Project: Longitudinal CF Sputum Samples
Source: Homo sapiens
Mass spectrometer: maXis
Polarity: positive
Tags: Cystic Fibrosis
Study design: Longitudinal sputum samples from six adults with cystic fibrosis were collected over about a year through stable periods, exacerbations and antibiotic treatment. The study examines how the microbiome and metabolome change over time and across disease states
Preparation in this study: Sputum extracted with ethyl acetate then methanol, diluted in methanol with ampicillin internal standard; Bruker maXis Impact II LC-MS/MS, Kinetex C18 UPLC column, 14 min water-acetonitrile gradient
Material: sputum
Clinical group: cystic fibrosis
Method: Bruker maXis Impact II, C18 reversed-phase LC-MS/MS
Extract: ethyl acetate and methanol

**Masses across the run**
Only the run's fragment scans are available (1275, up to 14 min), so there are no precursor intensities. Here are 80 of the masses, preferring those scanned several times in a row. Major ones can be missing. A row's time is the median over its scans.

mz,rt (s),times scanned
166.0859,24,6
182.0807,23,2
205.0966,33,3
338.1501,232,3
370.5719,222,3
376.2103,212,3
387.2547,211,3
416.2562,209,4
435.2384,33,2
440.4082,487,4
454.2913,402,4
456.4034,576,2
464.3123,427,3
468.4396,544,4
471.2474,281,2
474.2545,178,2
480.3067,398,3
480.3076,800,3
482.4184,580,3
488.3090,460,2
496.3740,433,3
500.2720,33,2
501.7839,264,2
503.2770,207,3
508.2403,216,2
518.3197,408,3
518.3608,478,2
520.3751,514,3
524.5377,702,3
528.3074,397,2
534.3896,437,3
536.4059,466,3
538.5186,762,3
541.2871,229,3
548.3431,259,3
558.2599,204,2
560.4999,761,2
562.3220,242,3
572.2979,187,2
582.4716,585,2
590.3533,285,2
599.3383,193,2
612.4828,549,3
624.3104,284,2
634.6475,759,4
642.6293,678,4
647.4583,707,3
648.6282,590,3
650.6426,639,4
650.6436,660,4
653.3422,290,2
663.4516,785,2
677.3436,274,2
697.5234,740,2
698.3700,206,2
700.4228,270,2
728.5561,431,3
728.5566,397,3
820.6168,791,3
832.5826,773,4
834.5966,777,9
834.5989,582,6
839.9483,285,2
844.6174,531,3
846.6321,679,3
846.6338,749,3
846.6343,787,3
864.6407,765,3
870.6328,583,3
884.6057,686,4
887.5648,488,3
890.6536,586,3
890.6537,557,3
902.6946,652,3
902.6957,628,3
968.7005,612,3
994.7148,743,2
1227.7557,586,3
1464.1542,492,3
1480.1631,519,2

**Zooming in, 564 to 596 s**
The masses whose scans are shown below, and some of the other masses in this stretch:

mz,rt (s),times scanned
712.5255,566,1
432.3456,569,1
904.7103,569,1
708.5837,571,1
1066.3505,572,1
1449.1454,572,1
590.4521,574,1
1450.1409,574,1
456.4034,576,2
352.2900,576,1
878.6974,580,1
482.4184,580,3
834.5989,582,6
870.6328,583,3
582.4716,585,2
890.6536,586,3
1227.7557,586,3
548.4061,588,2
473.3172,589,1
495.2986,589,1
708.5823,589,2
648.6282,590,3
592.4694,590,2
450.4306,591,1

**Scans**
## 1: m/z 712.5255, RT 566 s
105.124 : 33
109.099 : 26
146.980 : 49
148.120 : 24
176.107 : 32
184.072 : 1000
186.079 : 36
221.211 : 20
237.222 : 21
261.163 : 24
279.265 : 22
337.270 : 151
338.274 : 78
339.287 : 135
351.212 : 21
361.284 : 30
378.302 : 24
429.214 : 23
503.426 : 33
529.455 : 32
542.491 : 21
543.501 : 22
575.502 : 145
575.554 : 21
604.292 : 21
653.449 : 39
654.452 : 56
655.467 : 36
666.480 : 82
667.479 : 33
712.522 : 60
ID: Likely formula C40H74NO7P ([M+H]+, ion C40H75NO7P+). (p = 0.74). Likely class: Glycerophospholipids.
Fragment ions:
712.522 C40H75NO7P+ precursor
575.502 C37H67O4+

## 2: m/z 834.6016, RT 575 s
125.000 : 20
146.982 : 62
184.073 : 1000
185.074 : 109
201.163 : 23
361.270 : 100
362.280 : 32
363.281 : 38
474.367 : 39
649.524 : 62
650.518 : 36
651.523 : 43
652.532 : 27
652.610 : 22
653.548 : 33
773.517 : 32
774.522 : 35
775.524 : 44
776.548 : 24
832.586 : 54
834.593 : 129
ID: A weak lead: PC 40:6, C48H84NO8P, [M+H]+. (p = 0.61).
Fragment ions:
775.524 C45H76O8P+ (C3H9N lost)

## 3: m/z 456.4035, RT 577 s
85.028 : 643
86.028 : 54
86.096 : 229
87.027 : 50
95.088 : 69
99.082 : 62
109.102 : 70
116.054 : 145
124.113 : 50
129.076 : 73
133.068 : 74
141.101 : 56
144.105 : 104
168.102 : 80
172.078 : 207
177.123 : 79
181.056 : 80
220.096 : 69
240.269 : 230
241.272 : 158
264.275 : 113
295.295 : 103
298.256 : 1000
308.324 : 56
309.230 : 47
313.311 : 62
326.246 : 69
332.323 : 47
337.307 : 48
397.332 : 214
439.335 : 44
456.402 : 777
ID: Tentative composition C27H54NO4+.

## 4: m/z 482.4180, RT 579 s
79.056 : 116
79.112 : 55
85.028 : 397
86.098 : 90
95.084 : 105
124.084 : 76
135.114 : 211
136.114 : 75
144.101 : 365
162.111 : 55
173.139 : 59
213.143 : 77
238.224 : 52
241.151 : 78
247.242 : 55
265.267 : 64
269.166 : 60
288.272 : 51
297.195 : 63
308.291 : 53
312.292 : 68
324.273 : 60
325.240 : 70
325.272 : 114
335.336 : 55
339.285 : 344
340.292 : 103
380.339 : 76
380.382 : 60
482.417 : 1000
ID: Low-mass fragments fit 173.139 C7H17N4O+, 144.101 C7H14NO2+, 85.028 C4H5O2+. No confident formula. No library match.

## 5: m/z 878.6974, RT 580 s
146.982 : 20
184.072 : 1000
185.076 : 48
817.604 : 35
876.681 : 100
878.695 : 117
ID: Likely formula C52H96NO7P ([M+H]+, ion C52H97NO7P+). (p = 0.87)

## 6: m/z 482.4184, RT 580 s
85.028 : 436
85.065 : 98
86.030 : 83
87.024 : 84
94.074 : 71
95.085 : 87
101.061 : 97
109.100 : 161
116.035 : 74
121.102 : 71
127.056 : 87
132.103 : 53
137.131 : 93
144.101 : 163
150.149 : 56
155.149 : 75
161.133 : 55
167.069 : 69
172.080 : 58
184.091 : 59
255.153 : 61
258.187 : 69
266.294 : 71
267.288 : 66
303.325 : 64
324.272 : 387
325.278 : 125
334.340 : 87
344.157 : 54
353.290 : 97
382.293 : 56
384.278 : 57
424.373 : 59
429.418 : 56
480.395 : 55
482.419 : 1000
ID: Low-mass fragments fit 144.101 C7H14NO2+, 95.085 C7H11+, 85.065 C5H9O+, 85.028 C4H5O2+. No confident formula. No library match.

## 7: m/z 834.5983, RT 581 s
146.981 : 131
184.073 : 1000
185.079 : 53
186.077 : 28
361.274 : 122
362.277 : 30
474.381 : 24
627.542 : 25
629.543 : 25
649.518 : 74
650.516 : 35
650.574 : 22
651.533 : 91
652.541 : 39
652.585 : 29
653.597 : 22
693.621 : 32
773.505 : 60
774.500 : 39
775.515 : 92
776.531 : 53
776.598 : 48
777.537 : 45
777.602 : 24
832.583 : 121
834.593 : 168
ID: Likely formula C48H84NO8P ([M+H]+, ion C48H85NO8P+). (p = 0.98). Likely class: Glycerophospholipids.
Fragment ions:
834.593 C48H85NO8P+ precursor
649.518 C43H69O4+
361.274 C23H37O3+

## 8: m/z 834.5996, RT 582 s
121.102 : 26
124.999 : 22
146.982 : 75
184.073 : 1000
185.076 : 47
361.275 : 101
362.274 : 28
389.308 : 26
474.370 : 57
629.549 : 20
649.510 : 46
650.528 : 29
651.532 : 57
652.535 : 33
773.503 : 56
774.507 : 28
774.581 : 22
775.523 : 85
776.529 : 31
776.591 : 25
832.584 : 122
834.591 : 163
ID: Likely formula C48H84NO8P ([M+H]+, ion C48H85NO8P+). This scan alone may not settle the call. (p = 0.87).
Fragment ions:
775.523 C45H76O8P+ (C3H9N lost)
474.370 C26H53NO4P+
361.275 C26H35N+•

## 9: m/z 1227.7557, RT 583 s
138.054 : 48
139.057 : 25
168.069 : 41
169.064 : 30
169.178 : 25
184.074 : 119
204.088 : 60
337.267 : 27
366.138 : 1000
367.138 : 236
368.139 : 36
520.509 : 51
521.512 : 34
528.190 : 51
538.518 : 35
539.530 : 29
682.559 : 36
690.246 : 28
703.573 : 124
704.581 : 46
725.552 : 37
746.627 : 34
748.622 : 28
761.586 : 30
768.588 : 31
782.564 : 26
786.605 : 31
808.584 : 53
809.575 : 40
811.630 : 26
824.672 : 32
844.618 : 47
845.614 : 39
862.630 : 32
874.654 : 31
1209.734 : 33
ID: Likely formula C60H110N2O23 ([M+H]+, ion C60H111N2O23+). (p = 0.74). Likely class: Sphingolipids.
Candidates for C60H110N2O23 [M+H]+, with the chance of each:
GA1 d18:1/16:0, CCCCCCCCCCCCCC=CC(O)C(COC1OC(CO)C(OC2OC(CO)C(OC3OC(CO)C(O)C(OC4OC(CO)C(O)C(O)C4O)C3NC(C)=O)C(O)C2O)C(O)C1O)NC(=O)CCCCCCCCCCCCCCC, p=11%
Gb4Cer d18:1/16:0, CCCCCCCCCCCCCC=CC(O)C(COC1OC(CO)C(OC2OC(CO)C(OC3OC(CO)C(O)C(OC4OC(CO)C(O)C(O)C4NC(C)=O)C3O)C(O)C2O)C(O)C1O)NC(=O)CCCCCCCCCCCCCCC, p=9%
GA1 d18:0/32:6, CCCCCCCCCC=CCCCCC(=O)NC(COC1OC(CO)C(OC2OC(CO)C(OC3OC(CO)C(O)C(OC4OC(CO)C(O)C(O)C4O)C3NC(C)=O)C(O)C2O)C(O)C1O)C(O)CCCCCCCCCCCCCCC, p=7%
GA1 d18:0/28:5, CCCCCCC=CCCCCCCCC(=O)NC(COC1OC(CO)C(OC2OC(CO)C(OC3OC(CO)C(O)C(OC4OC(CO)C(O)C(O)C4O)C3NC(C)=O)C(O)C2O)C(O)C1O)C(O)CCCCCCCCCCCCCCC, p=7%
GA1 d20:0/14:1, CCCCC=CCCCCCCCC(=O)NC(COC1OC(CO)C(OC2OC(CO)C(OC3OC(CO)C(O)C(OC4OC(CO)C(O)C(O)C4O)C3NC(C)=O)C(O)C2O)C(O)C1O)C(O)CCCCCCCCCCCCCCCCC, p=5%
other, p=61%
Fragment ions:
366.138 C14H24NO10+
138.054 C7H8NO2+

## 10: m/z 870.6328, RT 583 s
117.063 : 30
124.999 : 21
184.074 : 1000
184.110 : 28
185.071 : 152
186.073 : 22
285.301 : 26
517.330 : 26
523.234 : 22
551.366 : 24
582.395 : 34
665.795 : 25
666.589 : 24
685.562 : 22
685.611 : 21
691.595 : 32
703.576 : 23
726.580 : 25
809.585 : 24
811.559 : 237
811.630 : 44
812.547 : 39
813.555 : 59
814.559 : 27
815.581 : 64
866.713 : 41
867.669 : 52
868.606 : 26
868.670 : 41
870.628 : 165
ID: A weak lead: PC 44:7, C52H90NO8P, [M+H-H2O]+. This scan alone may not settle the call. (p = 0.67).
Fragment ions:
870.628 C52H89NO7P+ precursor
811.559 C49H80O7P+ (C3H9N lost)

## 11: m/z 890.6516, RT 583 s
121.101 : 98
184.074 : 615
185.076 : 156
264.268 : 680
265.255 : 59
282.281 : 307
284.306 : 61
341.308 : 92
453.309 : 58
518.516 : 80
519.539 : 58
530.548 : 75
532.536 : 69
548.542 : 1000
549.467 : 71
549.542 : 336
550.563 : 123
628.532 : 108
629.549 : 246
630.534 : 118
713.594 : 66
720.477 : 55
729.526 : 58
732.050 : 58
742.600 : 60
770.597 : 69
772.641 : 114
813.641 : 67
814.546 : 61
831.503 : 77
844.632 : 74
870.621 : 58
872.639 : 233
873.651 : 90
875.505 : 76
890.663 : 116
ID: Precursor loses H2O to 872.639. Low-mass fragments fit 121.101 C9H13+. No confident formula. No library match.

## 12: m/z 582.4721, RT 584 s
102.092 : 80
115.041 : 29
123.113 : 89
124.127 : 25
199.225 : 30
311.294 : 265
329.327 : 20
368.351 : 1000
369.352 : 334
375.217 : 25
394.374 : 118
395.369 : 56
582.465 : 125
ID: Ion formula C34H64NO6+; adduct and structure open. This scan alone may not settle the call. (p = 0.91).
Fragment ions:
582.465 C34H64NO6+ precursor
368.351 C23H46NO2+
311.294 C20H39O2+
102.092 C5H12NO+

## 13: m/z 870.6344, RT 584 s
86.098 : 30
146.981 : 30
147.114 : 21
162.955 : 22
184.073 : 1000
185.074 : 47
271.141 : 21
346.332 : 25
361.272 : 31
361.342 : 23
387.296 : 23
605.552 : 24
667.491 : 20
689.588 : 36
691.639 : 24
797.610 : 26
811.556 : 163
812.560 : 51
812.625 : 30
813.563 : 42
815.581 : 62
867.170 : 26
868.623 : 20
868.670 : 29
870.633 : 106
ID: Tentative composition C52H89NO7P+. This scan alone may not settle the call. (p = 0.73)

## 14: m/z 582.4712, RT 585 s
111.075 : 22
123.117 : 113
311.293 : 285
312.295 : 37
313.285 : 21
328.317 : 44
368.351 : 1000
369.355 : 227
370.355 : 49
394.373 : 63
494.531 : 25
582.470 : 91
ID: Tentative composition C34H64NO6+. This scan alone may not settle the call. (p = 0.81).
Fragment ions:
582.470 C34H64NO6+ precursor
368.351 C23H46NO2+
311.293 C20H39O2+
123.117 C9H15+

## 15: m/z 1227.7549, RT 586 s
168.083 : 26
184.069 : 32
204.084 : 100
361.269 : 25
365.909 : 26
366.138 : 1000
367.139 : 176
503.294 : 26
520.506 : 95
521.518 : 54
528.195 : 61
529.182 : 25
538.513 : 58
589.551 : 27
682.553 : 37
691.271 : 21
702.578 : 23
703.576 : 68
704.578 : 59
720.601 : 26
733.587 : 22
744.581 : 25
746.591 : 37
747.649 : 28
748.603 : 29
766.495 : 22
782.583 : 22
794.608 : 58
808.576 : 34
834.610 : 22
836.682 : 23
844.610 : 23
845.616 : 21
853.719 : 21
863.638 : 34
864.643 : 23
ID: Likely formula C60H110N2O23 ([M+H]+, ion C60H111N2O23+). (p = 0.77). Likely class: Sphingolipids.
Candidates for C60H110N2O23 [M+H]+, with the chance of each:
Gb4Cer d18:1/16:0, CCCCCCCCCCCCCC=CC(O)C(COC1OC(CO)C(OC2OC(CO)C(OC3OC(CO)C(O)C(OC4OC(CO)C(O)C(O)C4NC(C)=O)C3O)C(O)C2O)C(O)C1O)NC(=O)CCCCCCCCCCCCCCC, p=14%
GA1 d18:1/16:0, CCCCCCCCCCCCCC=CC(O)C(COC1OC(CO)C(OC2OC(CO)C(OC3OC(CO)C(O)C(OC4OC(CO)C(O)C(O)C4O)C3NC(C)=O)C(O)C2O)C(O)C1O)NC(=O)CCCCCCCCCCCCCCC, p=12%
GA1 d18:0/28:5, CCCCCCC=CCCCCCCCC(=O)NC(COC1OC(CO)C(OC2OC(CO)C(OC3OC(CO)C(O)C(OC4OC(CO)C(O)C(O)C4O)C3NC(C)=O)C(O)C2O)C(O)C1O)C(O)CCCCCCCCCCCCCCC, p=8%
GA1 d20:0/14:1, CCCCC=CCCCCCCCC(=O)NC(COC1OC(CO)C(OC2OC(CO)C(OC3OC(CO)C(O)C(OC4OC(CO)C(O)C(O)C4O)C3NC(C)=O)C(O)C2O)C(O)C1O)C(O)CCCCCCCCCCCCCCCCC, p=8%
GA1 d18:0/32:6, CCCCCCCCCC=CCCCCC(=O)NC(COC1OC(CO)C(OC2OC(CO)C(OC3OC(CO)C(O)C(OC4OC(CO)C(O)C(O)C4O)C3NC(C)=O)C(O)C2O)C(O)C1O)C(O)CCCCCCCCCCCCCCC, p=6%
other, p=52%
Fragment ions:
366.138 C14H24NO10+

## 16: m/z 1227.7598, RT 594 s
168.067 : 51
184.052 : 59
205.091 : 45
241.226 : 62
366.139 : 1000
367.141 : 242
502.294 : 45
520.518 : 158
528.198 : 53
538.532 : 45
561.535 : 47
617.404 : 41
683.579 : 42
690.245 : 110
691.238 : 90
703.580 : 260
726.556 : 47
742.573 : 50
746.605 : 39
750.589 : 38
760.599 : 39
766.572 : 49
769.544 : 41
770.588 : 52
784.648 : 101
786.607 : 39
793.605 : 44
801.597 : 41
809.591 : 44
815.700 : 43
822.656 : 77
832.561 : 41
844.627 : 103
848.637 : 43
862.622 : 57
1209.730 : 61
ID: Likely formula C60H110N2O23 ([M+H]+, ion C60H111N2O23+). This scan alone may not settle the call. (p = 0.72).
Candidates for C60H110N2O23 [M+H]+, with the chance of each:
Gb4Cer d18:1/16:0, CCCCCCCCCCCCCC=CC(O)C(COC1OC(CO)C(OC2OC(CO)C(OC3OC(CO)C(O)C(OC4OC(CO)C(O)C(O)C4NC(C)=O)C3O)C(O)C2O)C(O)C1O)NC(=O)CCCCCCCCCCCCCCC, p=10%
GA1 d18:1/16:0, CCCCCCCCCCCCCC=CC(O)C(COC1OC(CO)C(OC2OC(CO)C(OC3OC(CO)C(O)C(OC4OC(CO)C(O)C(O)C4O)C3NC(C)=O)C(O)C2O)C(O)C1O)NC(=O)CCCCCCCCCCCCCCC, p=9%
GA1 d18:0/28:5, CCCCCCC=CCCCCCCCC(=O)NC(COC1OC(CO)C(OC2OC(CO)C(OC3OC(CO)C(O)C(OC4OC(CO)C(O)C(O)C4O)C3NC(C)=O)C(O)C2O)C(O)C1O)C(O)CCCCCCCCCCCCCCC, p=6%
GA1 d20:0/14:1, CCCCC=CCCCCCCCC(=O)NC(COC1OC(CO)C(OC2OC(CO)C(OC3OC(CO)C(O)C(OC4OC(CO)C(O)C(O)C4O)C3NC(C)=O)C(O)C2O)C(O)C1O)C(O)CCCCCCCCCCCCCCCCC, p=5%
GA1 d18:0/32:6, CCCCCCCCCC=CCCCCC(=O)NC(COC1OC(CO)C(OC2OC(CO)C(OC3OC(CO)C(O)C(OC4OC(CO)C(O)C(O)C4O)C3NC(C)=O)C(O)C2O)C(O)C1O)C(O)CCCCCCCCCCCCCCC, p=5%
other, p=65%
Fragment ions:
862.622 C46H88NO13+
844.627 C47H88O12+•
832.561 C40H82NO16+
769.544 C43H77O11+
502.294 C32H40NO4+
366.139 C14H24NO10+

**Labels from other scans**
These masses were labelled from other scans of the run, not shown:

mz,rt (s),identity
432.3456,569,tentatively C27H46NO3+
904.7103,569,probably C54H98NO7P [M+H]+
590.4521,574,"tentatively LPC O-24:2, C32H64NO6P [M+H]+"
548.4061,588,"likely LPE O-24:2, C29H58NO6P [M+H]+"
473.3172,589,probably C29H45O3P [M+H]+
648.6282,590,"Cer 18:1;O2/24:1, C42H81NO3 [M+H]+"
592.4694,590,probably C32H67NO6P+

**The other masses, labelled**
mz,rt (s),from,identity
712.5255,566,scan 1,probably C40H74NO7P [M+H]+
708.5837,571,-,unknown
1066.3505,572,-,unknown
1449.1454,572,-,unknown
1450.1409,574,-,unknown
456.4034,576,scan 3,tentatively C27H54NO4+
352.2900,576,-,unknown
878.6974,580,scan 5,probably C52H96NO7P [M+H]+
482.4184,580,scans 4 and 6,unknown
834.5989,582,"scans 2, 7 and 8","tentatively PC 40:6, C48H84NO8P [M+H]+"
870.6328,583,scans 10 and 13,"tentatively PC 44:7, C52H90NO8P [M+H-H2O]+"
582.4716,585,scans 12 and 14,probably C34H64NO6+
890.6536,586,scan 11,unknown
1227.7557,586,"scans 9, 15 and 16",probably C60H110N2O23 [M+H]+
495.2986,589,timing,probably [M+Na]+ of the molecule that gives 473.3172 (C29H45O3P)
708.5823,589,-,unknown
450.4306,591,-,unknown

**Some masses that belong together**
- At 589 s, 2 masses probably come from one molecule, C29H45O3P: 473.3172 [M+H]+ and 495.2986 [M+Na]+.